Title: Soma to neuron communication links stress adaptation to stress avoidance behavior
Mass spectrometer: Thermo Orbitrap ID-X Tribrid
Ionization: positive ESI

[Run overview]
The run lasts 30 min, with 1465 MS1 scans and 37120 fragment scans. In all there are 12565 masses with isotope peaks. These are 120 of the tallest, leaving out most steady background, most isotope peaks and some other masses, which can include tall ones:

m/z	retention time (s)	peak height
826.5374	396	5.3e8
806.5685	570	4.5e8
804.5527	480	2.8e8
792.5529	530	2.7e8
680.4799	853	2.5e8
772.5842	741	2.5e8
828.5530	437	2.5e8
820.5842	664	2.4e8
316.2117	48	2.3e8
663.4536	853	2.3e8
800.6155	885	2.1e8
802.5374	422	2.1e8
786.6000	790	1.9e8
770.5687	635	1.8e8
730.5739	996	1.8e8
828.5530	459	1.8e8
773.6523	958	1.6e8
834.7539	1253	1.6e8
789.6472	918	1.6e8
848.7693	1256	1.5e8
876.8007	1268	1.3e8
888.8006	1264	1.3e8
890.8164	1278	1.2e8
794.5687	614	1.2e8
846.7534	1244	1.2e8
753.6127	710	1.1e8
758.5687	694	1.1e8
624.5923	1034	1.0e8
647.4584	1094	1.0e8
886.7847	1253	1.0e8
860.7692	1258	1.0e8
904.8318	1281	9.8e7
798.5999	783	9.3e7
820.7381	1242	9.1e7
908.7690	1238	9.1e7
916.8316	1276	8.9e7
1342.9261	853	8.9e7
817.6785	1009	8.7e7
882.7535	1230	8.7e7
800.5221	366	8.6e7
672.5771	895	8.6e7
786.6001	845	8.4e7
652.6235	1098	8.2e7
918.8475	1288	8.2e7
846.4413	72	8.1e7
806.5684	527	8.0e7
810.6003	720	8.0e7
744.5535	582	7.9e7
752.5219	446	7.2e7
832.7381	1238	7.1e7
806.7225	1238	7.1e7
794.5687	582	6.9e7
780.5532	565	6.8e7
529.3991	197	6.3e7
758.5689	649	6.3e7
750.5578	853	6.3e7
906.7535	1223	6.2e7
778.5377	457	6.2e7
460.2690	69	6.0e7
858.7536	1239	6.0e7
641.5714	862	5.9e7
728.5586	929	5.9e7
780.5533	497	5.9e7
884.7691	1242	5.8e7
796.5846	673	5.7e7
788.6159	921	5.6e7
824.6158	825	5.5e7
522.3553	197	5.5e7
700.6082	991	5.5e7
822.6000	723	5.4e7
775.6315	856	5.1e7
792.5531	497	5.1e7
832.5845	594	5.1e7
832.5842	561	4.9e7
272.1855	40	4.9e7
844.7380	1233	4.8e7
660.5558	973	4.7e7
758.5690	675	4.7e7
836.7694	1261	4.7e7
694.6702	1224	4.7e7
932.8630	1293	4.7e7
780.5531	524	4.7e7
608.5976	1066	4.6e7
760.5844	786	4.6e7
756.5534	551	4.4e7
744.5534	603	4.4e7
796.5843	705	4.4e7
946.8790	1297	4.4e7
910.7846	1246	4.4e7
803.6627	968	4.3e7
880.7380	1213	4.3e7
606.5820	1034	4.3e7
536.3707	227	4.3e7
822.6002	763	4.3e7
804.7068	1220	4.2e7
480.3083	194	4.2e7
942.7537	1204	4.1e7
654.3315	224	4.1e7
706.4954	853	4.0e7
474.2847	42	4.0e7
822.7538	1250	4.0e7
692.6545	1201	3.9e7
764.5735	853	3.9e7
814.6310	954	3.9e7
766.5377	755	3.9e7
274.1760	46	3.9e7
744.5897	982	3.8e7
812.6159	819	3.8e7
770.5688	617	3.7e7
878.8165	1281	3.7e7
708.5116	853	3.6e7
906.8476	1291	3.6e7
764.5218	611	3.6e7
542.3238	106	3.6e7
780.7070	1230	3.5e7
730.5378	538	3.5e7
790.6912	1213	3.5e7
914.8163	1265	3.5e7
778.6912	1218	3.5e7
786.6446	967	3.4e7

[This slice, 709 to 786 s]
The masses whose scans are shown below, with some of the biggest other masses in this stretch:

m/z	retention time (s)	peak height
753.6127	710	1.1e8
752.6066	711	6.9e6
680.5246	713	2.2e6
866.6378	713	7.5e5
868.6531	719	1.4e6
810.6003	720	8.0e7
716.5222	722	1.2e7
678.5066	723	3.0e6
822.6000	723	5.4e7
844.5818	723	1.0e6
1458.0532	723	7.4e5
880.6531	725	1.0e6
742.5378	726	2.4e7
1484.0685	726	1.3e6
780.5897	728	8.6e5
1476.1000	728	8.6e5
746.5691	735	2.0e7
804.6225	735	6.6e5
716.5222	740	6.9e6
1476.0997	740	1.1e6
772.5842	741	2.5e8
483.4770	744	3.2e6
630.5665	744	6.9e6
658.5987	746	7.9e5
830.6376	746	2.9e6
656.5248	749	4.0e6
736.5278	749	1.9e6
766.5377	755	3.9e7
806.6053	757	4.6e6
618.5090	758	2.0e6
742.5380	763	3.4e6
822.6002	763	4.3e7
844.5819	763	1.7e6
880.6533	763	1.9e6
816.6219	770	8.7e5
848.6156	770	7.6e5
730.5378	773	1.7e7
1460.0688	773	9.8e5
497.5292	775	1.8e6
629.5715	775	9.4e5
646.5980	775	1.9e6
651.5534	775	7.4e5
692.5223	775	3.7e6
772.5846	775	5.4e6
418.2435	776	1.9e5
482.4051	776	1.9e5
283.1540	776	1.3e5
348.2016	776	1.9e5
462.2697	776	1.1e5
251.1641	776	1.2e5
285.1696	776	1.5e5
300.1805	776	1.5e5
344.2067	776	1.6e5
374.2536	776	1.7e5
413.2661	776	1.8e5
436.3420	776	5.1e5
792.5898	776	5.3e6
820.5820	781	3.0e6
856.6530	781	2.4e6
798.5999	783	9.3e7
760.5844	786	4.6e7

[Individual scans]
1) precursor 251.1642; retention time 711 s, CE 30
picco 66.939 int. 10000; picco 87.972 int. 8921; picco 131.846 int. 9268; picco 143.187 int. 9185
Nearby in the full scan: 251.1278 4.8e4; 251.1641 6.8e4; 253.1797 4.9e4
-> Ion formula probably C15H23O3+. This scan alone may not settle the call. Much of the strong signal is not assigned to this ion.

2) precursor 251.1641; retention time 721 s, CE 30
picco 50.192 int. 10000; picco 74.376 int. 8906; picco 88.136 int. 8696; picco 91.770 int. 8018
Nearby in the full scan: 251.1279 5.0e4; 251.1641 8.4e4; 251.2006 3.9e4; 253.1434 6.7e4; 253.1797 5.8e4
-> Ion formula probably C15H23O3+. This scan alone may not settle the call. Much of the strong signal is not assigned to this ion. The spectrum may be mixed.

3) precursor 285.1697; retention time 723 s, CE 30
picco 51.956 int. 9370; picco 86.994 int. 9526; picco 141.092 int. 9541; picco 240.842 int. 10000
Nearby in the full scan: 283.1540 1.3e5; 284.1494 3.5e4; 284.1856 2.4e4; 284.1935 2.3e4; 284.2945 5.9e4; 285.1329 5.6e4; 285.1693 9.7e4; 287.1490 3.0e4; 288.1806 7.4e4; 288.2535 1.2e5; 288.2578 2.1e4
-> Ion formula C15H25O5+; adduct and structure open. This ion alone may not settle the call. Much of the strong signal is not assigned to this ion.

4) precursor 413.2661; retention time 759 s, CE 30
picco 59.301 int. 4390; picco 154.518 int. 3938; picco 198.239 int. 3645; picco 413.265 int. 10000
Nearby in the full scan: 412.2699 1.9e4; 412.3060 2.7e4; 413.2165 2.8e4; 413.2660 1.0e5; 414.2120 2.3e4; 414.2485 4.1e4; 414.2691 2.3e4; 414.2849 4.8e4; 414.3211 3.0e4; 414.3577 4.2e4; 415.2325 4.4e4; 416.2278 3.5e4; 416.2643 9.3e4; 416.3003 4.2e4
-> Ion formula C24H38NaO4+; adduct and structure open. This scan alone may not settle the call. Much of the strong signal is not assigned to this ion.

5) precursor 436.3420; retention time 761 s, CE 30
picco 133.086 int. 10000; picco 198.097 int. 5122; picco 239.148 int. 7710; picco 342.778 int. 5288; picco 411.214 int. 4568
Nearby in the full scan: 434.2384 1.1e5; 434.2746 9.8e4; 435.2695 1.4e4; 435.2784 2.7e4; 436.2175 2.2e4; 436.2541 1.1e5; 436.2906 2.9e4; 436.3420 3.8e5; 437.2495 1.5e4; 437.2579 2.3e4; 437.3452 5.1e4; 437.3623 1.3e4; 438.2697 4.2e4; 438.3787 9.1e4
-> Ion formula probably C26H46NO4+. Much of the strong signal is not assigned to this ion.

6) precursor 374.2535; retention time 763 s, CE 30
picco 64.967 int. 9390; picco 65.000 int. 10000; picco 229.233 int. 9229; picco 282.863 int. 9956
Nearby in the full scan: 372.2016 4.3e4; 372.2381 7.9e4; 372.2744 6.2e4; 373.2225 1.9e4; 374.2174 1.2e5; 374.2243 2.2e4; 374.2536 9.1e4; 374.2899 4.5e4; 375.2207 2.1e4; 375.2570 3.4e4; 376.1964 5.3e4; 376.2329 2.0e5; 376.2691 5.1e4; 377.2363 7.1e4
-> Ion formula probably C19H36NO6+. This scan alone may not settle the call. Much of the strong signal is not assigned to this ion. The spectrum may be mixed.

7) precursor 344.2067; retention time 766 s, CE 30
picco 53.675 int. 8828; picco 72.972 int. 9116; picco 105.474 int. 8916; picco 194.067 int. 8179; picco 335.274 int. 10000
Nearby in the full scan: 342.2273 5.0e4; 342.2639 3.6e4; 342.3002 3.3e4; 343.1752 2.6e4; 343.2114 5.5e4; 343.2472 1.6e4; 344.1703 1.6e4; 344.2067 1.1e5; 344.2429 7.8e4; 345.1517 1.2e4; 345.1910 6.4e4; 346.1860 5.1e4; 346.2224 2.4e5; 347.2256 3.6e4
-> Ion formula probably C17H30NO6+. This ion alone may not settle the call. Much of the strong signal is not assigned to this ion.

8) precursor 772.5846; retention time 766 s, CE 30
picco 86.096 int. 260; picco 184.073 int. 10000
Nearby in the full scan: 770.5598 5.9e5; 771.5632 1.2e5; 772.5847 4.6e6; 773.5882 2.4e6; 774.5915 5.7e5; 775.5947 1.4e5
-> C43H83NO8P+; most likely C43H82NO8P as [M+H]+. No structure assigned. Estimated probability 0.99.
Assigned peaks:
- 184.073: C5H15NO4P+

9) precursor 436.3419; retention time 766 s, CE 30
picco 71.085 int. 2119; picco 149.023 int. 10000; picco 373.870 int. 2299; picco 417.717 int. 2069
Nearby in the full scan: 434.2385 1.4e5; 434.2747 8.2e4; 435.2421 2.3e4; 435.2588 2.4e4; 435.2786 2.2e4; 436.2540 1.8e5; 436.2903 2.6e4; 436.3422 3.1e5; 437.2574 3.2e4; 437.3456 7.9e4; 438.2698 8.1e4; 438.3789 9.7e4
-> Ion formula C26H46NO4+; adduct and structure open. Estimated probability 0.98.
Assigned peaks:
- 71.085: C5H11+
- 149.023: C8H5O3+
Ranked candidates for C26H42O4 [M+NH4]+:
- Dinonyl phthalate, CCCCCCCCCOC(=O)c1ccccc1C(=O)OCCCCCCCCC (0.15)
- bis(2-ethylheptyl) benzene-1,2-dicarboxylate, CCCCCC(CC)COC(=O)c1ccccc1C(=O)OCC(CC)CCCCC (0.04)
- Octyl decyl phthalate, CCCCCCCCCCOC(=O)c1ccccc1C(=O)OCCCCCCCC (0.03)
- none of these (0.78)

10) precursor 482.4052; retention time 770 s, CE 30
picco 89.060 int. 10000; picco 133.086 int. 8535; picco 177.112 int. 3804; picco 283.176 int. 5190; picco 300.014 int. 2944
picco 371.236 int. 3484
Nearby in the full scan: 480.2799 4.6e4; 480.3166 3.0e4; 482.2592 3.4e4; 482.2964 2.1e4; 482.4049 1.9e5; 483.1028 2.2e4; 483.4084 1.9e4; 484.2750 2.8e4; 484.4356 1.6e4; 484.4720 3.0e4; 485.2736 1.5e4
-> C25H56NO7+; most likely C25H52O7 as [M+NH4]+. No structure assigned. Estimated probability 0.91.
Ranked candidates for C25H52O7 [M+NH4]+:
- CCCCCCCCCCCCCOCCOCCOCCOCCOCCOCCO (0.28)
- CCCCCCCCCCCC(C)OCCOCCOCCOCCOCCOCCO (in silico) (0.06)
- none of these (0.66)

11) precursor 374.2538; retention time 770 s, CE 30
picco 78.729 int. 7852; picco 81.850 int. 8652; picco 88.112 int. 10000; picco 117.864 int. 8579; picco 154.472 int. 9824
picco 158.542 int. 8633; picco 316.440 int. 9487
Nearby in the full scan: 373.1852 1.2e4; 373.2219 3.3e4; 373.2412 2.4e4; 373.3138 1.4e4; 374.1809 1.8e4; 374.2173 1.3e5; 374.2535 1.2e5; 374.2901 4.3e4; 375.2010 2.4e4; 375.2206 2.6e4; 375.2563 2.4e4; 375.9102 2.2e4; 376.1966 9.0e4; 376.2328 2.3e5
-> Ion formula probably C19H36NO6+. This scan alone may not settle the call. Much of the strong signal is not assigned to this ion. The spectrum may be mixed.

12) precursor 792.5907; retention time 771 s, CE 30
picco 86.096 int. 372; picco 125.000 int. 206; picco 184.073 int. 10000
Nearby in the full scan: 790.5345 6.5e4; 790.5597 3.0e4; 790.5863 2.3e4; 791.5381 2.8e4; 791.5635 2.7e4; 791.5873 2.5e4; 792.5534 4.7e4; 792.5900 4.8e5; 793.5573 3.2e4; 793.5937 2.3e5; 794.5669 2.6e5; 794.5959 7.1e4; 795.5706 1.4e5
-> Likely the lipid PC O-38:6 (C46H82NO7P, [M+H]+). Estimated probability 0.87.
Assigned peaks:
- 184.073: C5H15NO4P+

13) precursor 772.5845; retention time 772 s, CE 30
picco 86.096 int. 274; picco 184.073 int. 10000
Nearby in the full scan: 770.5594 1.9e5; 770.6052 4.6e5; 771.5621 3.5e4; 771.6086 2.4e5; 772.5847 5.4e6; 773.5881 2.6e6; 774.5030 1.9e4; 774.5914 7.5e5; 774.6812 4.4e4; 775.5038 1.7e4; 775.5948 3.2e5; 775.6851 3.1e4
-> C43H83NO8P+; most likely C43H82NO8P as [M+H]+. No structure assigned. Estimated probability 0.99.
Assigned peaks:
- 184.073: C5H15NO4P+

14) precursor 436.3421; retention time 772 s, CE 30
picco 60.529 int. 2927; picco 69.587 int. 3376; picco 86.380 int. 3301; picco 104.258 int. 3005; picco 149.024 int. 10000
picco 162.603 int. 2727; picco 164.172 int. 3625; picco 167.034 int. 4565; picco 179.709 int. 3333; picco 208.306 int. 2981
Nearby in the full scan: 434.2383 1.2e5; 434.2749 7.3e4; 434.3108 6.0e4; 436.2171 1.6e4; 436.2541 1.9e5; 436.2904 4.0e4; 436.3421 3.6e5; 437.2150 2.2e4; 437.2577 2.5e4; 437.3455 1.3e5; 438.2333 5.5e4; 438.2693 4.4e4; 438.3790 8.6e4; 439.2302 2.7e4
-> Ion formula probably C26H46NO4+. Much of the strong signal is not assigned to this ion.

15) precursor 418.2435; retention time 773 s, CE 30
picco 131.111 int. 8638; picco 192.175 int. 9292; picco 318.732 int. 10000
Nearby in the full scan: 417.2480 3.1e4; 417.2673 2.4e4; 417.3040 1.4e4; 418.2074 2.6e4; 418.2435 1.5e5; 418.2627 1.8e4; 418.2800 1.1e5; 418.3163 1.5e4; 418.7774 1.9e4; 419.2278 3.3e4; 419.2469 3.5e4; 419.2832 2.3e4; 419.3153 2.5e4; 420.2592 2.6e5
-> Ion formula probably C20H36NO8+. This scan alone may not settle the call. Much of the strong signal is not assigned to this ion. The spectrum may be mixed.

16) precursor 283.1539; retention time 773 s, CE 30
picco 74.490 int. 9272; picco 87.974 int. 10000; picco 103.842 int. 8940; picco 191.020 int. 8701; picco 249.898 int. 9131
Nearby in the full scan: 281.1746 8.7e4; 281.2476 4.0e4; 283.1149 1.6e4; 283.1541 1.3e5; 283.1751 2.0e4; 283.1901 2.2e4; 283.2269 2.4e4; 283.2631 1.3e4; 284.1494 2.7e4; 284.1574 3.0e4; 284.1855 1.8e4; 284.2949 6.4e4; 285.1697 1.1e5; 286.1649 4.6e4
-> Ion formula C15H23O5+; adduct and structure open. Possibly formed in the source. Much of the strong signal is not assigned to this ion.

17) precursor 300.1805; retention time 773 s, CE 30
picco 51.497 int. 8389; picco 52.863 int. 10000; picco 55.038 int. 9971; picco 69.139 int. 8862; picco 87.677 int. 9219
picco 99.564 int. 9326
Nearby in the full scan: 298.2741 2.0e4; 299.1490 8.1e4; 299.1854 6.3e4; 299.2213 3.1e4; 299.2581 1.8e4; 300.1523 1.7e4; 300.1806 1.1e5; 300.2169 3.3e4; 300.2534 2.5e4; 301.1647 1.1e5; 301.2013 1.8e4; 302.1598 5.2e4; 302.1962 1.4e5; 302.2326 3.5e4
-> Ion formula probably C15H26NO5+. This ion alone may not settle the call. Much of the strong signal is not assigned to this ion.

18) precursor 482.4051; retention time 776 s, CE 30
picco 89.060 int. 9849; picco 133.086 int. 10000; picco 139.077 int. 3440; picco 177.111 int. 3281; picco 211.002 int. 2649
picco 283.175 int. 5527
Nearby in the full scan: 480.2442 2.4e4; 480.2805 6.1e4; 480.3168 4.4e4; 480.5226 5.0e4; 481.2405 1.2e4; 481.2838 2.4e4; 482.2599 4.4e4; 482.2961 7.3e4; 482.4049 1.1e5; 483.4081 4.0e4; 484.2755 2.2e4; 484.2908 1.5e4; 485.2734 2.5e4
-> C25H56NO7+; most likely C25H52O7 as [M+NH4]+. No structure assigned. Estimated probability 0.91.
Assigned peaks:
- 283.175: C12H27O7+
Ranked candidates for C25H52O7 [M+NH4]+:
- CCCCCCCCCCCCCOCCOCCOCCOCCOCCOCCO (0.28)
- CCCCCCCCCCCC(C)OCCOCCOCCOCCOCCOCCO (in silico) (0.06)
- none of these (0.66)

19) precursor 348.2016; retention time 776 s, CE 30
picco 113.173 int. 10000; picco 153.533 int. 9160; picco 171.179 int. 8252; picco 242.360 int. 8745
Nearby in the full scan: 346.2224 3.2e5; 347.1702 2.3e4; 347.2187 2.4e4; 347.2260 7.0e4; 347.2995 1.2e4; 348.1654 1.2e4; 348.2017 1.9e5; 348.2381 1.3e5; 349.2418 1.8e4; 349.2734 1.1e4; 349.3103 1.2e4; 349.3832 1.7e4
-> Ion formula probably C16H30NO7+. This ion alone may not settle the call. Much of the strong signal is not assigned to this ion.

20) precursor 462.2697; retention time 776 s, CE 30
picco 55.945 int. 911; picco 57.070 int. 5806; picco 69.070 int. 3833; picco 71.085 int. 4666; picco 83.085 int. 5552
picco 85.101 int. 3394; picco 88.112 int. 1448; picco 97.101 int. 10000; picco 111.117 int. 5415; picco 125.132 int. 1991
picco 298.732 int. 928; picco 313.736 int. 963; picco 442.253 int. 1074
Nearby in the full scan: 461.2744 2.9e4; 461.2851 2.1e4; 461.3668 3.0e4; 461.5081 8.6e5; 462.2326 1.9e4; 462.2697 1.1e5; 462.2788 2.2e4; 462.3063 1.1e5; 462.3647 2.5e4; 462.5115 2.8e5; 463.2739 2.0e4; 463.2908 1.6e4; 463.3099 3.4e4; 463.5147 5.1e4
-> Tentative formulas, best first: C22H40NO9+ 0.88. Under C22H40NO9+: fragments: 125.132 C9H17+, 111.117 C8H15+, 97.101 C7H13+, 85.101 C6H13+, 83.085 C6H11+, 71.085 C5H11+, 69.070 C5H9+, 57.070 C4H9+. The spectrum may be mixed.

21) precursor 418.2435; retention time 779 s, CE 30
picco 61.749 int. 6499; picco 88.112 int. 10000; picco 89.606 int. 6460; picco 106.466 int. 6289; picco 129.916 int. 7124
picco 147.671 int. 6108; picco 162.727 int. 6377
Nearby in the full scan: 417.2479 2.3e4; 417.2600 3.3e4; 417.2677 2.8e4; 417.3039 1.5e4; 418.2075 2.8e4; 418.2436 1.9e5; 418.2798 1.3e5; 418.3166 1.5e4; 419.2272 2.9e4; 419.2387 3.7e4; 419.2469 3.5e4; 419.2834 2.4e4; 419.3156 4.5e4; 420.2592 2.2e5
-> Ion formula probably C20H36NO8+. This scan alone may not settle the call. Much of the strong signal is not assigned to this ion.

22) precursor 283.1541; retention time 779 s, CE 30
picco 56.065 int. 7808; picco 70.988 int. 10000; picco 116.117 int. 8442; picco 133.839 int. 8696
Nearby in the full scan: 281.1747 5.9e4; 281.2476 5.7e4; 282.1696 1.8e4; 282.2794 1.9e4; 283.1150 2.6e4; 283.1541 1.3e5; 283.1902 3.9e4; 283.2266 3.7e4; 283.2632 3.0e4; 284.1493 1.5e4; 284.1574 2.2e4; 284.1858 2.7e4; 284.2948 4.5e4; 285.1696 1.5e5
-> Ion formula C15H23O5+; adduct and structure open. Possibly formed in the source. Much of the strong signal is not assigned to this ion. The spectrum may be mixed.

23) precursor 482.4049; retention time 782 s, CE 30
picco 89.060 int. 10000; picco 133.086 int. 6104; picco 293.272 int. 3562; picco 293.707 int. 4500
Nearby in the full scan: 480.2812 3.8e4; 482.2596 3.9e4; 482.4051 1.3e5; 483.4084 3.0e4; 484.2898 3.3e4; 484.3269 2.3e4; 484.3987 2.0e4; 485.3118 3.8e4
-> C25H56NO7+; most likely C25H52O7 as [M+NH4]+. No structure assigned. This scan alone may not settle the call. Estimated probability 0.92.

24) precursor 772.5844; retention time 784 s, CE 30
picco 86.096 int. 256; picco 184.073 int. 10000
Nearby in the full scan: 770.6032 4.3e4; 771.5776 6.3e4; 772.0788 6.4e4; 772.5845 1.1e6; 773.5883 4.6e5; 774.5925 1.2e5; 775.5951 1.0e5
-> C43H83NO8P+; most likely C43H82NO8P as [M+H]+. No structure assigned. Estimated probability 0.99.
Assigned peaks:
- 184.073: C5H15NO4P+

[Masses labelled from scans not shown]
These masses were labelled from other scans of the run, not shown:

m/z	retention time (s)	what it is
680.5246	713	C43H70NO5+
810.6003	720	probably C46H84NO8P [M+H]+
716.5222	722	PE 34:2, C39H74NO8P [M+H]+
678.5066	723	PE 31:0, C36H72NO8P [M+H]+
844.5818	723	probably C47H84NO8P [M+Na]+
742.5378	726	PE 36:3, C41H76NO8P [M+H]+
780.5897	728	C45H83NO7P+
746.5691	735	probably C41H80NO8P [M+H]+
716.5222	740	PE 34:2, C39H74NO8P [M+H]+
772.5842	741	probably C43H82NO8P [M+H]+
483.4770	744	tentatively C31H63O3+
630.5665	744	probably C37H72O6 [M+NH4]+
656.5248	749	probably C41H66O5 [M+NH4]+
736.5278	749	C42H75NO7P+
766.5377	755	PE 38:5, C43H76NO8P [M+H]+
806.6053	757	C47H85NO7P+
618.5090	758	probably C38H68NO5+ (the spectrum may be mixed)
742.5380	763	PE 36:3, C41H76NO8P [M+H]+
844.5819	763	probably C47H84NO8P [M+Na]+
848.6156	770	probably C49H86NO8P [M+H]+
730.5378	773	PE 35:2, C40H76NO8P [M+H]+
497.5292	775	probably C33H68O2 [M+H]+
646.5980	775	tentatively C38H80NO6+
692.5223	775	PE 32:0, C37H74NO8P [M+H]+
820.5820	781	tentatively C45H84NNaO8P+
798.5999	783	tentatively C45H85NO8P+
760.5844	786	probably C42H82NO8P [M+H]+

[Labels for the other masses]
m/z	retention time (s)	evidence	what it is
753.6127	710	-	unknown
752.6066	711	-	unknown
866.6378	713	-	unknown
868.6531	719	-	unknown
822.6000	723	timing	probably [M+H]+ of the molecule that gives 844.5818 (C47H84NO8P)
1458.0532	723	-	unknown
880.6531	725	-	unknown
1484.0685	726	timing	probably [2M+H]+ of the molecule that gives 742.5378 (PE 36:3)
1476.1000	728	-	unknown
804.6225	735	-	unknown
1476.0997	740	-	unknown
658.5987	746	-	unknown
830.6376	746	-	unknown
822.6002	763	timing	probably [M+H]+ of the molecule that gives 844.5819 (C47H84NO8P)
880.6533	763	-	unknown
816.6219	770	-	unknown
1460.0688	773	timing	probably [2M+H]+ of the molecule that gives 730.5378 (PE 35:2)
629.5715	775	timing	probably [M+H]+ of the molecule that gives 646.5980 (tentatively C38H76O6)
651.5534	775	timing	probably [M+Na]+ of the molecule that gives 646.5980 (tentatively C38H76O6)
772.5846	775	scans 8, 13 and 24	probably C43H82NO8P [M+H]+
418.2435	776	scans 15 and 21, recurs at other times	tentatively C20H36NO8+ (the spectrum may be mixed) (perhaps background, or a peak's tail)
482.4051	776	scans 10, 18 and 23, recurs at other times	probably C25H52O7 [M+NH4]+ (perhaps background, or a peak's tail)
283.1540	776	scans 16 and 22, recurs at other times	probably C15H23O5+ (the spectrum may be mixed) (perhaps background, or a peak's tail)
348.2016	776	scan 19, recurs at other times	tentatively C16H30NO7+ (the spectrum may be mixed) (perhaps background, or a peak's tail)
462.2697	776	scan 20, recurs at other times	unknown (perhaps background, or a peak's tail)
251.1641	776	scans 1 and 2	tentatively C15H23O3+ (the spectrum may be mixed)
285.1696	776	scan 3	probably C15H25O5+ (the spectrum may be mixed)
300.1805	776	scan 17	tentatively C15H26NO5+ (the spectrum may be mixed)
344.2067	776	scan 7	tentatively C17H30NO6+ (the spectrum may be mixed)
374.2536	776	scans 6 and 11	tentatively C19H36NO6+ (the spectrum may be mixed)
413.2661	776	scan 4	probably C24H38NaO4+ (the spectrum may be mixed)
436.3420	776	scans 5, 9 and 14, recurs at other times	tentatively C26H46NO4+ (the spectrum may be mixed) (perhaps background, or a peak's tail)
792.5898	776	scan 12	likely PC O-38:6, C46H82NO7P [M+H]+
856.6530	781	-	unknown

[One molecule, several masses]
- At 723 s, 2 masses probably come from one molecule, C47H84NO8P: 844.5818 [M+Na]+ and 822.6000 [M+H]+.
- At 726 s, 2 masses probably come from one molecule, PE 36:3 (C41H76NO8P): 742.5378 [M+H]+ and 1484.0685 [2M+H]+.
- At 763 s, 2 masses probably come from one molecule, C47H84NO8P: 844.5819 [M+Na]+ and 822.6002 [M+H]+.
- At 773 s, 2 masses probably come from one molecule, PE 35:2 (C40H76NO8P): 730.5378 [M+H]+ and 1460.0688 [2M+H]+.
- At 775 s, 3 masses probably come from one molecule, C38H76O6: 646.5980 [M+NH4]+, 629.5715 [M+H]+ and 651.5534 [M+Na]+.